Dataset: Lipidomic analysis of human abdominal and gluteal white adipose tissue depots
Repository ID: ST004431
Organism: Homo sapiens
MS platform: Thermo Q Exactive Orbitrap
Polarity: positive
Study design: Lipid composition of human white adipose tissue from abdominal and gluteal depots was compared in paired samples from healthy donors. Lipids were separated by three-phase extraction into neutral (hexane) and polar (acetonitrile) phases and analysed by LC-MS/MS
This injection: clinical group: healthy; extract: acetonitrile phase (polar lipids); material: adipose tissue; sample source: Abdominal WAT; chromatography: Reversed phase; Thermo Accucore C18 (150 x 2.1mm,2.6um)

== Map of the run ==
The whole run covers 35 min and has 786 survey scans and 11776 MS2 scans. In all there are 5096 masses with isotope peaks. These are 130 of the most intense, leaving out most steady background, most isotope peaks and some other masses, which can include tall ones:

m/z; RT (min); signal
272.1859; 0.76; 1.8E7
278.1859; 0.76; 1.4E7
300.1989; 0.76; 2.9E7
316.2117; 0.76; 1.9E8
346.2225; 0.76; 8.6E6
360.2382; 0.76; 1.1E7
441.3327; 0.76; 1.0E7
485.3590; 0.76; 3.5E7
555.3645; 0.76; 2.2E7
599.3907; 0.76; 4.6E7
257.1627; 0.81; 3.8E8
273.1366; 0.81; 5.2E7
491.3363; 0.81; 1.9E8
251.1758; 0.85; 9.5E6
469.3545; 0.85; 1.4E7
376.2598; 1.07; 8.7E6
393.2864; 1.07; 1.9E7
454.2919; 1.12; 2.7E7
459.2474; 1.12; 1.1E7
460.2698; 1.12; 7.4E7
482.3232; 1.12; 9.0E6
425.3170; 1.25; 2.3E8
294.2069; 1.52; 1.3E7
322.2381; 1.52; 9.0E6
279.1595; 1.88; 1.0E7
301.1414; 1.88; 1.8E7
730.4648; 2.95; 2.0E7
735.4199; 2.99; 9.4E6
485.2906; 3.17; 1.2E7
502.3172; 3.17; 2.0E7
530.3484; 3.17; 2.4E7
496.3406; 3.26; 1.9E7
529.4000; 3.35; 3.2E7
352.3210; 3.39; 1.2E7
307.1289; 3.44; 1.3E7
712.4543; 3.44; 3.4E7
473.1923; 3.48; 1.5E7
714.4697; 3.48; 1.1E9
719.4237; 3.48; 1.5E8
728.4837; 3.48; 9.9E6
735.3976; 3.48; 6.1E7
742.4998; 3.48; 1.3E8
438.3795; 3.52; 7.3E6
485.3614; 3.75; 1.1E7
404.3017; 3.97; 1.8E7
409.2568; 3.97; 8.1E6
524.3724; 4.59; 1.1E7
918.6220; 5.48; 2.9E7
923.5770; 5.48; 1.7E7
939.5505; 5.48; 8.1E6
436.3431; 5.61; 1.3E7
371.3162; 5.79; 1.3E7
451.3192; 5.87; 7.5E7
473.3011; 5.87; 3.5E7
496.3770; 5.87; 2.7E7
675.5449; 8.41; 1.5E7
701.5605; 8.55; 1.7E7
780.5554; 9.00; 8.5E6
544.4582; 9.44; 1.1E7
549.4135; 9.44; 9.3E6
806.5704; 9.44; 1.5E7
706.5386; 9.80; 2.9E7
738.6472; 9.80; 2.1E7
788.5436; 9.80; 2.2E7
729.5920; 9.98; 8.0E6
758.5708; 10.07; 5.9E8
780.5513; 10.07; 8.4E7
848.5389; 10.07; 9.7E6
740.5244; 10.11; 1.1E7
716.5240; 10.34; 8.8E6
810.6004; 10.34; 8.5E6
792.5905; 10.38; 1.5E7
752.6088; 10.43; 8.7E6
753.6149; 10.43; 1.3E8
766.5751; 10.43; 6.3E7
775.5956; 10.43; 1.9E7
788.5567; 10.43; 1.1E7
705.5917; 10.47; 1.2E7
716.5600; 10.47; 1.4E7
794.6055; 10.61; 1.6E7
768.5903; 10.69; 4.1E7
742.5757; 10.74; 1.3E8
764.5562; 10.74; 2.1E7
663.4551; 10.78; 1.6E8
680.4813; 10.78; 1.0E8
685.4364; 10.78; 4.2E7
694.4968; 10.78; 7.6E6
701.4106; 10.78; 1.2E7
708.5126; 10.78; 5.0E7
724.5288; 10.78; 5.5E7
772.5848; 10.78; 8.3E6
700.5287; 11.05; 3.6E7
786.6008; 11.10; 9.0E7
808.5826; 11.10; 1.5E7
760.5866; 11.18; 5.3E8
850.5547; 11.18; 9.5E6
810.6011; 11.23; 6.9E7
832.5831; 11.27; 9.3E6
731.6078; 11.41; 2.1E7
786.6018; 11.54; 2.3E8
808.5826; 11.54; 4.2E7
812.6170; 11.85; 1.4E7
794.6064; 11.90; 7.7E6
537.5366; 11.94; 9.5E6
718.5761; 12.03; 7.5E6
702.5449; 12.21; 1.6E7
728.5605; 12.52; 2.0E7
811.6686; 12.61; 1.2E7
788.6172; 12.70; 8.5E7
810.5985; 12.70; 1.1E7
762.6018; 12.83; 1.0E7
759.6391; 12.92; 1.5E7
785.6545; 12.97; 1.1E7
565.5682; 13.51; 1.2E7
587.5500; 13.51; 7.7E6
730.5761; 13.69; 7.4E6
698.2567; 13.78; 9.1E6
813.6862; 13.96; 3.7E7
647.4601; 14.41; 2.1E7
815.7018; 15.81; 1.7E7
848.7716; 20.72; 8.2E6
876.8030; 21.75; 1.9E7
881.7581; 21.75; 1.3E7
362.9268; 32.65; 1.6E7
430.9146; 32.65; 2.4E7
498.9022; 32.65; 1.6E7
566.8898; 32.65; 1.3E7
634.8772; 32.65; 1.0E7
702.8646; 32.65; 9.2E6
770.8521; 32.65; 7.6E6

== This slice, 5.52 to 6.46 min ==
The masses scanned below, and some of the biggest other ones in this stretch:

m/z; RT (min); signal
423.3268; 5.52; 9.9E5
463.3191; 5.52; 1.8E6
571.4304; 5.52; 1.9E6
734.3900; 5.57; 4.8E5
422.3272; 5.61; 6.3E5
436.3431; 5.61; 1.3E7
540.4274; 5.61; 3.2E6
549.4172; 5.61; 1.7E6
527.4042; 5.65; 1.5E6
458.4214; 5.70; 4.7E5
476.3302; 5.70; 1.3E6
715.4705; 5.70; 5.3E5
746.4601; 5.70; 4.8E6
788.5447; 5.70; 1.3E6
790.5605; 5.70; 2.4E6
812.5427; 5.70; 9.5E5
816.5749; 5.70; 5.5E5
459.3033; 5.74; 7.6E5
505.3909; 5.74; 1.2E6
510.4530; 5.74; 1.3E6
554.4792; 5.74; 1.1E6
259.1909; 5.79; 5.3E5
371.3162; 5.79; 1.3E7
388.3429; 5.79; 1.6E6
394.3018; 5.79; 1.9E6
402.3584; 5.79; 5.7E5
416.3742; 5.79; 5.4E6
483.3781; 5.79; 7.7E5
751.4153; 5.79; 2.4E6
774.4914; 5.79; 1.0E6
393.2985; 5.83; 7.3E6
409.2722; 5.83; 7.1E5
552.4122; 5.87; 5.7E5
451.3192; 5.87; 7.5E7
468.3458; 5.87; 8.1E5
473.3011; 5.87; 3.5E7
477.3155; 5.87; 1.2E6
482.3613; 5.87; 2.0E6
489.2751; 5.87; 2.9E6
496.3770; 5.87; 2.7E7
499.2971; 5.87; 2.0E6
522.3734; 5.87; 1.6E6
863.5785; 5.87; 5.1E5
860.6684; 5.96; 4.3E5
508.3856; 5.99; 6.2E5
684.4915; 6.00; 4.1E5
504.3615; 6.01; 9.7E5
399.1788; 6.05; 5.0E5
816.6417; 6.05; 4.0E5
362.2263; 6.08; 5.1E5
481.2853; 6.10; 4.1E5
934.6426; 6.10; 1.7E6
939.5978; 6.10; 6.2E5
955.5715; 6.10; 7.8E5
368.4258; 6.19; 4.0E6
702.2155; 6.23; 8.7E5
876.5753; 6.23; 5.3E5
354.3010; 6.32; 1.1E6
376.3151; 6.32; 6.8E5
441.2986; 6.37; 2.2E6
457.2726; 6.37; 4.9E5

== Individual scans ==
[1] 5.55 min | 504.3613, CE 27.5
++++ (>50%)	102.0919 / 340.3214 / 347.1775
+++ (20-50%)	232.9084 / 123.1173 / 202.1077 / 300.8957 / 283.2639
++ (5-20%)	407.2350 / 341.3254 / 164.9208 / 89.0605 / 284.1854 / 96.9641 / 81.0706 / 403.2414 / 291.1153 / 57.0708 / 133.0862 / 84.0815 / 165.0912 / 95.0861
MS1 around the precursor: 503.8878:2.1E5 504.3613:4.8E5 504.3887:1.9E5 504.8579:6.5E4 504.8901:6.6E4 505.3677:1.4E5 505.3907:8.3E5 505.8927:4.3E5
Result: Small ions: 133.0862 C6H13O3+, 123.1173 C9H15+, 102.0919 C5H12NO+, 95.0861 C7H11+, 89.0605 C4H9O2+, 84.0815 C5H10N+, 81.0706 C6H9+. Formula candidates: C30H51NO3P+, score 0.20. The spectrum may be mixed.

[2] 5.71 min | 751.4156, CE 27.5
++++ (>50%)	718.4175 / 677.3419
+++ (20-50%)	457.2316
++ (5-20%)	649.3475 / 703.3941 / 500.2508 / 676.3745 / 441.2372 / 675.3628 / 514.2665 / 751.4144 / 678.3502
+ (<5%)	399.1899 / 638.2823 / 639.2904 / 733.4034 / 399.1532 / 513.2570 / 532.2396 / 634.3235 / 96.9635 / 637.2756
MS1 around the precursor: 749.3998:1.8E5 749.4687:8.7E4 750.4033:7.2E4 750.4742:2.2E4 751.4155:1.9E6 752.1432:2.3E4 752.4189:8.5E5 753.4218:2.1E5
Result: Formula candidates: C35H64N2O13P+, score 0.32.

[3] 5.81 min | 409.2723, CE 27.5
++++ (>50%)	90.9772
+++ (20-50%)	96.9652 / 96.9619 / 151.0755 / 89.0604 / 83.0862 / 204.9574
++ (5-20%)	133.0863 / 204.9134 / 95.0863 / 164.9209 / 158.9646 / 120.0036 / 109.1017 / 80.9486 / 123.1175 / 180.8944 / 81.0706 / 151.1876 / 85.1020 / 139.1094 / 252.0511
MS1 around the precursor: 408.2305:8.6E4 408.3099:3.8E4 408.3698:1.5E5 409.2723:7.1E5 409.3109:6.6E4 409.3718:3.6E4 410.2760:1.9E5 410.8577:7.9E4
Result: The ion is C22H42KO4+. This ion alone may not settle the call. Some main peaks are unassigned, so the spectrum may be mixed.

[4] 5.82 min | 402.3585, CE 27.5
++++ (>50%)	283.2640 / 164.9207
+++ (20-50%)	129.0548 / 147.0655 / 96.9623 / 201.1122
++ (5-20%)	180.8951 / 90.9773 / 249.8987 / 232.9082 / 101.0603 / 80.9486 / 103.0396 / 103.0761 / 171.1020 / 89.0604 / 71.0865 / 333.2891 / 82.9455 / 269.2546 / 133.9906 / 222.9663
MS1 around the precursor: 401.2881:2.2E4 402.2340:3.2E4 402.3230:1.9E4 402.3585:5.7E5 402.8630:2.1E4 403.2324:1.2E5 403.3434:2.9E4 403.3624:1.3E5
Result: Ion formula probably C23H48NO4+.
Peak formulas, by exact mass:
71.0865 = C5H11+
101.0603 = C5H9O2+
103.0396 = C4H7O3+
103.0761 = C5H11O2+
129.0548 = C6H9O3+
147.0655 = C6H11O4+
171.1020 = C9H15O3+
201.1122 = C10H17O4+
283.2640 = C18H35O2+ loss of C5H13NO2

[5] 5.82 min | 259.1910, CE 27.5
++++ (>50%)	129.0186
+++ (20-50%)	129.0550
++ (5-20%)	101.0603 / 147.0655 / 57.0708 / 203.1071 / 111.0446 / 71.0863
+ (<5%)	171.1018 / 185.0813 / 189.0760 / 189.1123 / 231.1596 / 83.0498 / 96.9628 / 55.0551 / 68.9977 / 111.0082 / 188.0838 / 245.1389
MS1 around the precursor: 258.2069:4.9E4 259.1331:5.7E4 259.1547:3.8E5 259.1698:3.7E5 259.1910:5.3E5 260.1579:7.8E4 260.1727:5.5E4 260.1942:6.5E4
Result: Ion C14H27O4+, likely [M+H]+ of C14H26O4; structure open. The spectrum may be mixed.

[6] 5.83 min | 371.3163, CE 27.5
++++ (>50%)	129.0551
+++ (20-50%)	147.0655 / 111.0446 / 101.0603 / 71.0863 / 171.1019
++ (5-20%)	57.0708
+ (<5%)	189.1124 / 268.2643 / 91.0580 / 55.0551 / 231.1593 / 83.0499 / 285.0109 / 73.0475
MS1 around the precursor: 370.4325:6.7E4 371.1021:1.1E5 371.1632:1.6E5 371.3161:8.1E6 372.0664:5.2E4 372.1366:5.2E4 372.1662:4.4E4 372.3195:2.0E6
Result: Comes out with scan 3, and the two masses fit one molecule, C22H42O4, as [M+K]+ there and [M+H]+ here. Di(2-ethylhexyl) adipate, C22H42O4, [M+H]+, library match (level 2). SMILES CCCCC(CC)COC(=O)CCCCC(=O)OCC(CC)CCCC.
Peak formulas, by exact mass:
55.0551 = C4H7+
57.0708 = C4H9+ (piece *CCCC)
71.0863 = C5H11+
83.0499 = C5H7O+
101.0603 = C5H9O2+
111.0446 = C6H7O2+
129.0551 = C6H9O3+
147.0655 = C6H11O4+

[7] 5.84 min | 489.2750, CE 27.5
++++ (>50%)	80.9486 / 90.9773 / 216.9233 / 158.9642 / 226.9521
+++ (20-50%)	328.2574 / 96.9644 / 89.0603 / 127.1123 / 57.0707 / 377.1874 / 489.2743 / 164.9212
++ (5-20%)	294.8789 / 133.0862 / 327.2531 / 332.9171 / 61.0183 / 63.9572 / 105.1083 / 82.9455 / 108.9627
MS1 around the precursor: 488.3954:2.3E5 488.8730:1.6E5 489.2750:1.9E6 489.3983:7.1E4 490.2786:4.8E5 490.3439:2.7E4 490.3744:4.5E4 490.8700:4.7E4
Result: Small ions: 133.0862 C6H13O3+, 127.1123 C8H15O+, 89.0603 C4H9O2+. Often a marker: 133.0862 (polyethylene glycol unit), 89.0603 (polyethylene glycol unit); isomers are possible.

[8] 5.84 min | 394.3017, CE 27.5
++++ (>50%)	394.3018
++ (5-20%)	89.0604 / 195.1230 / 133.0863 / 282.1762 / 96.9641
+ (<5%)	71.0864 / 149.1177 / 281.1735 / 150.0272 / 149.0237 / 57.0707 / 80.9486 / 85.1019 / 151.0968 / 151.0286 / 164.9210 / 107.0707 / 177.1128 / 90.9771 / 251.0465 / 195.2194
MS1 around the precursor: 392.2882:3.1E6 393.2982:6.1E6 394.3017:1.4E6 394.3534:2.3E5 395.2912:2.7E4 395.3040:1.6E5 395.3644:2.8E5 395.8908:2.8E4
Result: [M+Na]+ of C22H42O4; best candidate, uncertain: Di(2-ethylhexyl) adipate, CCCCC(CC)COC(=O)CCCCC(=O)OCC(CC)CCCC. The selected precursor is its M+1 isotope peak.

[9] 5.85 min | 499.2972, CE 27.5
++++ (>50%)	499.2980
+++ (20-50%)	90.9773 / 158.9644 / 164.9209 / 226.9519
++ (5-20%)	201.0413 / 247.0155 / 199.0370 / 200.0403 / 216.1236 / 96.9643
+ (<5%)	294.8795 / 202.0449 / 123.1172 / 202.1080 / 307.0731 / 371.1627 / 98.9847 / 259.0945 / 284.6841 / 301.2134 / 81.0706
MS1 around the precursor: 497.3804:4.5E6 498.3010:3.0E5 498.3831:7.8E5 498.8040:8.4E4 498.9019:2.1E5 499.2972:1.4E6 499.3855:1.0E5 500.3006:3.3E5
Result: Small ions: 123.1172 C9H15+, 81.0706 C6H9+.

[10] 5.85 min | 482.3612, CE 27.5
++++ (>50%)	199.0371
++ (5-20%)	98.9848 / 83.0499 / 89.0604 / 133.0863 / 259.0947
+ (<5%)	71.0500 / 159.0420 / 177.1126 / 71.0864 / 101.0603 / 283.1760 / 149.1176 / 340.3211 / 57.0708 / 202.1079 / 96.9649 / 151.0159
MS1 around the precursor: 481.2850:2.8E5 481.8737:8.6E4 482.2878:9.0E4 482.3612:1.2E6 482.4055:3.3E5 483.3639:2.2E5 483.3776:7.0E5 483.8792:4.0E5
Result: Formula candidates: C24H53NO6P+, score 0.83; C29H49NNaO3+, score 0.08. If right, neutral C24H52NO6P, [M+H]+. Under C24H53NO6P+: assigned ions: 199.0371 C5H12O6P+, 98.9848 H4O4P+, 83.0499 C5H7O+.

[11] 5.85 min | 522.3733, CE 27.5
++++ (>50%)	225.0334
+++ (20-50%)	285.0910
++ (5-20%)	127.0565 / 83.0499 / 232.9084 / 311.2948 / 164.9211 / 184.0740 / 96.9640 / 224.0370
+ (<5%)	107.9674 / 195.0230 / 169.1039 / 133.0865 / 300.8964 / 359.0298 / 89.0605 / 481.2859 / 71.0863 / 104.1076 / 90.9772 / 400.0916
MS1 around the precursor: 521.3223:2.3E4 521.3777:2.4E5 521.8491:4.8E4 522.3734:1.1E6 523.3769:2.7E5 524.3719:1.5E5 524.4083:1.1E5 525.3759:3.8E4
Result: Small ions: 83.0499 C5H7O+. Formula candidates: C29H52N3O3S+, score 0.23.

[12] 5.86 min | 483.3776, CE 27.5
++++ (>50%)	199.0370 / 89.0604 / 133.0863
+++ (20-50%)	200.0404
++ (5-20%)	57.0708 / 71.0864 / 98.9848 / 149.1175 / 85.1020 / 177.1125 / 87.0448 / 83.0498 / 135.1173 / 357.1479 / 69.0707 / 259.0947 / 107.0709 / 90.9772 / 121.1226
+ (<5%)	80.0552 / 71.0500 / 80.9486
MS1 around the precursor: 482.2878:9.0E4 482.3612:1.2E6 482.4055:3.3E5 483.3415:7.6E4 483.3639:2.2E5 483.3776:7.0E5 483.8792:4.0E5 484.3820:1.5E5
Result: Reads as multiply charged ion. This ion alone may not settle the call.

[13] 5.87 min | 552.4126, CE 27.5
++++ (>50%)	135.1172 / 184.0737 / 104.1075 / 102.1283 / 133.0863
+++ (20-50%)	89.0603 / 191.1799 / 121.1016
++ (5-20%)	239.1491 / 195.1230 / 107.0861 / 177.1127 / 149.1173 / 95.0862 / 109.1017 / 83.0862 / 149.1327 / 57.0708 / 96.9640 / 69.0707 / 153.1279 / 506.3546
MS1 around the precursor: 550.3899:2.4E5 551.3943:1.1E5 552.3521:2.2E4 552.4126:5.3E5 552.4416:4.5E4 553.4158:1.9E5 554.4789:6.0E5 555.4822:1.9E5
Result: Small ions: 153.1279 C10H17O+, 149.1327 C11H17+, 149.1173 C7H17O3+, 135.1172 C10H15+, 133.0863 C6H13O3+, 121.1016 C9H13+, 109.1017 C8H13+, 107.0861 C8H11+, 104.1075 C5H14NO+, 102.1283 C6H16N+, 95.0862 C7H11+, 89.0603 C4H9O2+, 83.0862 C6H11+. Often a marker: 133.0863 (polyethylene glycol unit), 104.1075 (choline), 89.0603 (polyethylene glycol unit); isomers are possible.

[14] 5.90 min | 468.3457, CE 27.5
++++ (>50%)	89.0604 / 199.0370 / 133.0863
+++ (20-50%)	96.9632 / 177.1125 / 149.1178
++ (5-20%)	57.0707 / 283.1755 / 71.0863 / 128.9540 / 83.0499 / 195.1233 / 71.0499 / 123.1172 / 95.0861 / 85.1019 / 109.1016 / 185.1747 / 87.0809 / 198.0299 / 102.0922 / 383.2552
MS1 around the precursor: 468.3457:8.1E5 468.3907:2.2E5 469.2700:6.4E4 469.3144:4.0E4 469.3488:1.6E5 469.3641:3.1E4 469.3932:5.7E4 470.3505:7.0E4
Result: Formula candidates: C23H51NO6P+, score 0.79. If right, neutral C23H50NO6P, [M+H]+. Under C23H51NO6P+: peaks explained: 199.0370 C5H12O6P+, 149.1178 C7H17O3+, 123.1172 C9H15+, 109.1016 C8H13+, 102.0922 C5H12NO+, 95.0861 C7H11+, 87.0809 C5H11O+, 85.1019 C6H13+, 83.0499 C5H7O+, 71.0863 C5H11+, 71.0499 C4H7O+, 57.0707 C4H9+.

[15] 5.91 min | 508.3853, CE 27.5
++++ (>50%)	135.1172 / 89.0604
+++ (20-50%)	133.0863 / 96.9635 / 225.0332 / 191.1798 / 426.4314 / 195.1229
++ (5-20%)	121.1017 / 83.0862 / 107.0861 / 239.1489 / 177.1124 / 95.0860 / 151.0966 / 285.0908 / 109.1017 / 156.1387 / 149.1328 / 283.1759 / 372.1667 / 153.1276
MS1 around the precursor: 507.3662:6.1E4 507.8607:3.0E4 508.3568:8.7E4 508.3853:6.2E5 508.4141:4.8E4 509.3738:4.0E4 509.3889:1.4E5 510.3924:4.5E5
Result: Ion C26H54NO8+, likely [M+NH4]+ of C26H50O8; structure open.
Peak formulas, by exact mass:
83.0862 = C6H11+
89.0604 = C4H9O2+
95.0860 = C7H11+
107.0861 = C8H11+
109.1017 = C8H13+
121.1017 = C9H13+
133.0863 = C6H13O3+
135.1172 = C10H15+
149.1328 = C11H17+
151.0966 = C6H15O4+
153.1276 = C10H17O+
156.1387 = C9H18NO+
177.1124 = C8H17O4+
191.1798 = C14H23+
195.1229 = C8H19O5+
239.1489 = C10H23O6+
283.1759 = C12H27O7+

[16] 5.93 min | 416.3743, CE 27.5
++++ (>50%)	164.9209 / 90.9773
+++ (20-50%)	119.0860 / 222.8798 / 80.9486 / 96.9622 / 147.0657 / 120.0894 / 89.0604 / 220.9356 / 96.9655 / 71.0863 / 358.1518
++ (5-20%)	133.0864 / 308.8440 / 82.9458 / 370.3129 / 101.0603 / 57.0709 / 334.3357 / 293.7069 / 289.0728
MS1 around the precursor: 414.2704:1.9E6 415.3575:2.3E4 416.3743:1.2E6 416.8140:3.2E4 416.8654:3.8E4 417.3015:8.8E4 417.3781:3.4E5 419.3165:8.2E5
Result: Ion formula probably C24H50NO4+. Some main peaks are unassigned, so the spectrum may be mixed.

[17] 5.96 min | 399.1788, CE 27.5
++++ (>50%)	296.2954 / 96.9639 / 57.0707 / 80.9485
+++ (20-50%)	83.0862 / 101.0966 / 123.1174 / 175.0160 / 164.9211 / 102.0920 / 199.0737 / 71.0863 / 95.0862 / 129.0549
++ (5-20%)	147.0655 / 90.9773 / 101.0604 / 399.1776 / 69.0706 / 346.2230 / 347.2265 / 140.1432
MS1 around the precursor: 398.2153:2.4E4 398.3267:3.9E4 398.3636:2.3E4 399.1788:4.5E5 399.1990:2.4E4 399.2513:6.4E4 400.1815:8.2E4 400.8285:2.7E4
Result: The ion is C18H32KO7+. This ion alone may not settle the call.

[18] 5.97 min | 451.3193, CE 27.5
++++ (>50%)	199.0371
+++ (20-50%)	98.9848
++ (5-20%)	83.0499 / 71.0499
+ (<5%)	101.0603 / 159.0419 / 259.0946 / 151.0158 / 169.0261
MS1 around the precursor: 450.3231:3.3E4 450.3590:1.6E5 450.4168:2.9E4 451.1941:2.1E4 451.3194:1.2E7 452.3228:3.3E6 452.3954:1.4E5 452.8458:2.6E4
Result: Formula candidates: C23H48O6P+, score 0.83. If right, neutral C23H47O6P, [M+H]+. Under C23H48O6P+: fragment formulas: 199.0371 C5H12O6P+, 101.0603 C5H9O2+, 98.9848 H4O4P+, 83.0499 C5H7O+, 71.0499 C4H7O+.

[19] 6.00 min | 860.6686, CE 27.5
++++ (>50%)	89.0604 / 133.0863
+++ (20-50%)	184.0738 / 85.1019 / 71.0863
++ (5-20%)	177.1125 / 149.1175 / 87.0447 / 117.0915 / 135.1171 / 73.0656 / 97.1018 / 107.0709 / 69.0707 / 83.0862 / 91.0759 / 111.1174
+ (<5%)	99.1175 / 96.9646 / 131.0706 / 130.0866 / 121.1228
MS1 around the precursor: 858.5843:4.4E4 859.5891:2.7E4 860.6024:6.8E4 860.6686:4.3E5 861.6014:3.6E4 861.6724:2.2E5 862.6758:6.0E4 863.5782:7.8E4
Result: Tentatively CCCCCCCCCCCCCCCCCCOCCOCCOCCOCCOCCOCCOCCOCCOCCOCCOCCOCCOCCO or a related isomer (C44H90O14, [M+NH4]+).
Peak formulas, by exact mass:
69.0707 = C5H9+
71.0863 = C5H11+
73.0656 = C4H9O+
83.0862 = C6H11+
85.1019 = C6H13+
87.0447 = C4H7O2+
89.0604 = C4H9O2+
91.0759 = C4H11O2+
97.1018 = C7H13+
99.1175 = C7H15+
107.0709 = C4H11O3+
111.1174 = C8H15+
117.0915 = C6H13O2+
133.0863 = C6H13O3+
135.1171 = C10H15+
149.1175 = C7H17O3+
177.1125 = C8H17O4+

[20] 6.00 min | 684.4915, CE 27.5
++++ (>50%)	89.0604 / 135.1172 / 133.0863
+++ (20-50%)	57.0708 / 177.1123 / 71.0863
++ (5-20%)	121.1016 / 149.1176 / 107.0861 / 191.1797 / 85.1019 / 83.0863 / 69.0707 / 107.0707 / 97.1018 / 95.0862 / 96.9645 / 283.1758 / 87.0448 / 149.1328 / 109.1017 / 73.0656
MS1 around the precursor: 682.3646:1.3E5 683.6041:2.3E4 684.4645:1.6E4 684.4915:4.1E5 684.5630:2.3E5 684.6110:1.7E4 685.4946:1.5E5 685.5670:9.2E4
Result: Ion formula probably C34H70NO12+.
Ranked candidates for C34H66O12 [M+NH4]+:
CC(C)CC(C)(C#CC(C)(CC(C)C)OCCOCCOCCOCCOCCO)OCCOCCOCCOCCOCCO 35%
other 65%
Peak formulas, by exact mass:
57.0708 = C4H9+
69.0707 = C5H9+
71.0863 = C5H11+
73.0656 = C4H9O+
83.0863 = C6H11+
85.1019 = C6H13+
87.0448 = C4H7O2+
89.0604 = C4H9O2+
95.0862 = C7H11+
97.1018 = C7H13+
107.0707 = C4H11O3+
107.0861 = C8H11+
109.1017 = C8H13+
121.1016 = C9H13+
133.0863 = C6H13O3+
135.1172 = C10H15+
149.1176 = C7H17O3+
149.1328 = C11H17+
177.1123 = C8H17O4+
191.1797 = C14H23+
283.1758 = C12H27O7+

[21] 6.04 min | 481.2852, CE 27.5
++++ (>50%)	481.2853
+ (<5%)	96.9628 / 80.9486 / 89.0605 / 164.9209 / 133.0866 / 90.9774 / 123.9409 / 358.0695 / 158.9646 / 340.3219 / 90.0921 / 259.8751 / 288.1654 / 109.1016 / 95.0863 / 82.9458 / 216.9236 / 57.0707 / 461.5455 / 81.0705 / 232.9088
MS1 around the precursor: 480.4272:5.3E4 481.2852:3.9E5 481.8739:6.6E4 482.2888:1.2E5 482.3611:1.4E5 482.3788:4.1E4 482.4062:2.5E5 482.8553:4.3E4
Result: Ion formula probably C28H43NaO3P+. This ion alone may not settle the call.

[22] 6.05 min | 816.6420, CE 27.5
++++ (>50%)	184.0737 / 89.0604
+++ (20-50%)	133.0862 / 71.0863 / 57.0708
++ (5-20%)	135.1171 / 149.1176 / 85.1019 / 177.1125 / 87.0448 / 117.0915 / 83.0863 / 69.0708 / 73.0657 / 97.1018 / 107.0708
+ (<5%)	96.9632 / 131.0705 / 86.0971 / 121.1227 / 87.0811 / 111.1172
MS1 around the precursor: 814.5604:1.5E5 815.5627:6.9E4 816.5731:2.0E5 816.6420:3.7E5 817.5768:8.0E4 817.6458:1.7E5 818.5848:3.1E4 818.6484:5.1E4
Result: Small ions: 149.1176 C7H17O3+, 135.1171 C10H15+, 133.0862 C6H13O3+, 117.0915 C6H13O2+, 107.0708 C4H11O3+, 97.1018 C7H13+, 89.0604 C4H9O2+, 87.0448 C4H7O2+, 85.1019 C6H13+, 83.0863 C6H11+. Often a marker: 133.0862 (polyethylene glycol unit), 89.0604 (polyethylene glycol unit); isomers are possible.

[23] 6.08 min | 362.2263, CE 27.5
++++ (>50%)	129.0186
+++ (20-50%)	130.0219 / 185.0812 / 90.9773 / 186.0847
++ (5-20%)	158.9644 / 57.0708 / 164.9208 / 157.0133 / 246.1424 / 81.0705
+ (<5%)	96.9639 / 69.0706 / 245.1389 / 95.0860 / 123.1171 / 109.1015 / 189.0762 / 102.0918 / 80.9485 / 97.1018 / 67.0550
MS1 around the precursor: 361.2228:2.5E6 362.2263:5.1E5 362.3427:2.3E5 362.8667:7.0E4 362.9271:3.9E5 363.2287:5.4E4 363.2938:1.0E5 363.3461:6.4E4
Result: Likely Tributyl citrate, CCCCOC(=O)CC(O)(CC(=O)OCCCC)C(=O)OCCCC (C18H32O7, [M+H]+). Class: Carboxylic acids and derivatives. The selected precursor is its M+1 isotope peak.

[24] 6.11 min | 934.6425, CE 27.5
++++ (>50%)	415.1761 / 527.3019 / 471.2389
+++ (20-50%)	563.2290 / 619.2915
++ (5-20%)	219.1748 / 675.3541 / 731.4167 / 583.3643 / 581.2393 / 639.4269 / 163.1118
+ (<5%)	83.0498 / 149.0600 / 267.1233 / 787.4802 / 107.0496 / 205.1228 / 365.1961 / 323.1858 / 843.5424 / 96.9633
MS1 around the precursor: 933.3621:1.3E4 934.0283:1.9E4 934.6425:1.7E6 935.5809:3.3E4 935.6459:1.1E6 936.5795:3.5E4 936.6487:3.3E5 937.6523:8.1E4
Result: [M+NH4]+ of C56H84O10; best candidate, uncertain: CC(C)(C)c1cc(CCC(=O)OCC(CO)(COC(=O)CCc2cc(C(C)(C)C)c(O)c(C(C)(C)C)c2)COC(=O)CCc2cc(C(C)(C)C)c(O)c(C(C)(C)C)c2)cc(C(C)(C)C)c1O.
Ranked candidates for C56H84O10 [M+NH4]+:
CC(C)(C)c1cc(CCC(=O)OCC(CO)(COC(=O)CCc2cc(C(C)(C)C)c(O)c(C(C)(C)C)c2)COC(=O)CCc2cc(C(C)(C)C)c(O)c(C(C)(C)C)c2)cc(C(C)(C)C)c1O 70%
other 30%
Peak formulas, by exact mass:
83.0498 = C5H7O+
149.0600 = C9H9O2+
163.1118 = C11H15O+
219.1748 = C15H23O+
415.1761 = C23H27O7+
471.2389 = C27H35O7+
527.3019 = C31H43O7+
581.2393 = C32H37O10+
583.3643 = C35H51O7+
639.4269 = C39H59O7+

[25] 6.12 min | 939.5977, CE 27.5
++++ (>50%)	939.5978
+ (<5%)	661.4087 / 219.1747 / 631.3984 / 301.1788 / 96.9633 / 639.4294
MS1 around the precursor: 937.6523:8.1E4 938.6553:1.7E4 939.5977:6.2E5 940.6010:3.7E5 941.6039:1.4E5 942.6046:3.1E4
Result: Appears at about the same time as scan 24, and the two masses fit one molecule, C56H84O10, as [M+NH4]+ there and [M+Na]+ here. Likely CC(C)(C)c1cc(CCC(=O)OCC(CO)(COC(=O)CCc2cc(C(C)(C)C)c(O)c(C(C)(C)C)c2)COC(=O)CCc2cc(C(C)(C)C)c(O)c(C(C)(C)C)c2)cc(C(C)(C)C)c1O (C56H84O10, [M+Na]+).
Ranked candidates for C56H84O10 [M+Na]+:
CC(C)(C)c1cc(CCC(=O)OCC(CO)(COC(=O)CCc2cc(C(C)(C)C)c(O)c(C(C)(C)C)c2)COC(=O)CCc2cc(C(C)(C)C)c(O)c(C(C)(C)C)c2)cc(C(C)(C)C)c1O 72%
other 28%
Peak formulas, by exact mass:
219.1747 = C15H23O+ (piece *Cc1cc(C(C)(C)C)c(O)c(C(C)(C)C)c1)
301.1788 = C17H26NaO3+
631.3984 = C38H56NaO6+
639.4294 = C39H59O7+
661.4087 = C39H58NaO7+
939.5978 = C56H84NaO10+ (precursor)

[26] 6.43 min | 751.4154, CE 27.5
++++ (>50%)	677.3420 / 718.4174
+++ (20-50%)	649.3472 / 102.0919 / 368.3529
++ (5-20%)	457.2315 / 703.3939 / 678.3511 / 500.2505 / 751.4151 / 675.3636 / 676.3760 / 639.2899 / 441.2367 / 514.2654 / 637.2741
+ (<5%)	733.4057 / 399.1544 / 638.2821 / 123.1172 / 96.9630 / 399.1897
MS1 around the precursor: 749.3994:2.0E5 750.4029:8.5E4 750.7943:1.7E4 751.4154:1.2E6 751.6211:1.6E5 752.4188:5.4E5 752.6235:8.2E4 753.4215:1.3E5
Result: Small ions: 102.0919 C5H12NO+. Formula candidates: C35H64N2O13P+, score 0.34; C46H59N2O5S+, score 0.10; C40H60N2NaO10+, score 0.09.

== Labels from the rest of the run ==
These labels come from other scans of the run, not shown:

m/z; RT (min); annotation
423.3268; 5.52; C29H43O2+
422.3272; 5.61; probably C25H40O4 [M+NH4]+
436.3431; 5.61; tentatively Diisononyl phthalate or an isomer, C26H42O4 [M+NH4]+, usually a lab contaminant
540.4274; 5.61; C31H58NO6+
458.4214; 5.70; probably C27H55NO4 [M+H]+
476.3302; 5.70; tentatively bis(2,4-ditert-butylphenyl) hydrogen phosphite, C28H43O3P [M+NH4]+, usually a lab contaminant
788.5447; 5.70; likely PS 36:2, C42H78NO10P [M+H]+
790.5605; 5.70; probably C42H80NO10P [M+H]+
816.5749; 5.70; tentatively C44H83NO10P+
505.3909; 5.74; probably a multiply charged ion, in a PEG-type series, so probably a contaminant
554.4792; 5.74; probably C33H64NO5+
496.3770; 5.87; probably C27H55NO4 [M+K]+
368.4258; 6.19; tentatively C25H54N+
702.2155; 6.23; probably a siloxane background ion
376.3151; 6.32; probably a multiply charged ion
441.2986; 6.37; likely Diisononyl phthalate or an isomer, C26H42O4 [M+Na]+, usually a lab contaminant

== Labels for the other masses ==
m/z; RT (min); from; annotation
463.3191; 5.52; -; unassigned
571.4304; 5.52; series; probably a PEG-type polymer or detergent, in a series 44.026 Da apart in neutral mass
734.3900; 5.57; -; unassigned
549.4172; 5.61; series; probably a PEG-type polymer or detergent, in a series 44.026 Da apart in neutral mass
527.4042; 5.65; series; probably a PEG-type polymer or detergent, in a series 44.026 Da apart in neutral mass
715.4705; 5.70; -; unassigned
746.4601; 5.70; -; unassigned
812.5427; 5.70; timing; probably [M+Na]+ of the molecule that gives 790.5605 (C42H80NO10P)
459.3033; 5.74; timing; probably [M+H]+ of the molecule that gives 476.3302 (C28H43O3P), usually a lab contaminant
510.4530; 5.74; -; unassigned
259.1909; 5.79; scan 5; probably C14H26O4 [M+H]+ (the spectrum may be mixed)
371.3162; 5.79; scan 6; putatively Di(2-ethylhexyl) adipate, C22H42O4 [M+H]+, usually a lab contaminant
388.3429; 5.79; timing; probably [M+NH4]+ of the molecule that gives 371.3162 (putatively Di(2-ethylhexyl) adipate), usually a lab contaminant
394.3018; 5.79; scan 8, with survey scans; probably an isotope peak of 393.2985
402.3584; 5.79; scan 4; tentatively C23H48NO4+
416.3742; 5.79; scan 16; tentatively C24H50NO4+ (the spectrum may be mixed)
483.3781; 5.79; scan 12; probably a multiply charged ion, in a PEG-type series, so probably a contaminant
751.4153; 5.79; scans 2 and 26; unassigned
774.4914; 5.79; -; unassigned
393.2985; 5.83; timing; probably [M+Na]+ of the molecule that gives 371.3162 (putatively Di(2-ethylhexyl) adipate), usually a lab contaminant
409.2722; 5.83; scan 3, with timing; probably [M+K]+ of the molecule that gives 371.3162 (putatively Di(2-ethylhexyl) adipate), usually a lab contaminant
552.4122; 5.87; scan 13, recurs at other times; unassigned (perhaps background, or a peak's tail)
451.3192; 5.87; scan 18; unassigned
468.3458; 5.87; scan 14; unassigned
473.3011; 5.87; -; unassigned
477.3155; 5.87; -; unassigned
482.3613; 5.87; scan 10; unassigned
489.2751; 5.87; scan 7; unassigned
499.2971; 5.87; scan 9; unassigned
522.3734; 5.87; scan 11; unassigned
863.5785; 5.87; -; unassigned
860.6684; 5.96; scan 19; tentatively CCCCCCCCCCCCCCCCCCOCCOCCOCCOCCOCCOCCOCCOCCOCCOCCOCCOCCOCCO or an isomer, C44H90O14 [M+NH4]+, usually a lab contaminant
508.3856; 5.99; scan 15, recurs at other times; probably C26H50O8 [M+NH4]+ (perhaps background, or a peak's tail)
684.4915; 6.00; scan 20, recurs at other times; tentatively C34H70NO12+ (perhaps background, or a peak's tail)
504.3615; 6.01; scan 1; unassigned
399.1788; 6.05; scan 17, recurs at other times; probably C18H32KO7+ (perhaps background, or a peak's tail)
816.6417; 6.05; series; probably a PEG-type polymer or detergent, in a series 44.026 Da apart in neutral mass
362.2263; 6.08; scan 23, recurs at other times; perhaps an isotope peak of C18H33O7+ (perhaps background, or a peak's tail)
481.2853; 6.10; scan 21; tentatively C28H43NaO3P+
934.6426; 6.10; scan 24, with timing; probably [M+NH4]+ of the molecule that gives 939.5978 (C56H84O10), usually a lab contaminant
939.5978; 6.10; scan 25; likely CC(C)(C)c1cc(CCC(=O)OCC(CO)(COC(=O)CCc2cc(C(C)(C)C)c(O)c(C(C)(C)C)c2)COC(=O)CCc2cc(C(C)(C)C)c(O)c(C(C)(C)C)c2)cc(C(C)(C)C)c1O, C56H84O10 [M+Na]+, usually a lab contaminant
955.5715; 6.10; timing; probably [M+K]+ of the molecule that gives 939.5978 (C56H84O10), usually a lab contaminant
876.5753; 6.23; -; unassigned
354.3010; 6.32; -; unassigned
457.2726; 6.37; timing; probably [M+K]+ of the molecule that gives 441.2986 (likely Diisononyl phthalate or an isomer), usually a lab contaminant

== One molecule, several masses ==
- At 5.70 min, 2 masses probably come from one molecule, tentatively bis(2,4-ditert-butylphenyl) hydrogen phosphite (C28H43O3P), usually a lab contaminant: 476.3302 [M+NH4]+ and 459.3033 [M+H]+.
- At 5.70 min, 2 masses probably come from one molecule, C42H80NO10P: 790.5605 [M+H]+ and 812.5427 [M+Na]+.
- At 5.79 min, 4 masses probably come from one molecule, putatively Di(2-ethylhexyl) adipate (C22H42O4), usually a lab contaminant: 371.3162 [M+H]+, 393.2985 [M+Na]+, 388.3429 [M+NH4]+ and 409.2722 [M+K]+.
- At 6.10 min, 3 masses probably come from one molecule, likely CC(C)(C)c1cc(CCC(=O)OCC(CO)(COC(=O)CCc2cc(C(C)(C)C)c(O)c(C(C)(C)C)c2)COC(=O)CCc2cc(C(C)(C)C)c(O)c(C(C)(C)C)c2)cc(C(C)(C)C)c1O (C56H84O10), usually a lab contaminant: 939.5978 [M+Na]+, 934.6426 [M+NH4]+ and 955.5715 [M+K]+.
- At 6.37 min, 2 masses probably come from one molecule, likely Diisononyl phthalate or an isomer (C26H42O4), usually a lab contaminant: 441.2986 [M+Na]+ and 457.2726 [M+K]+.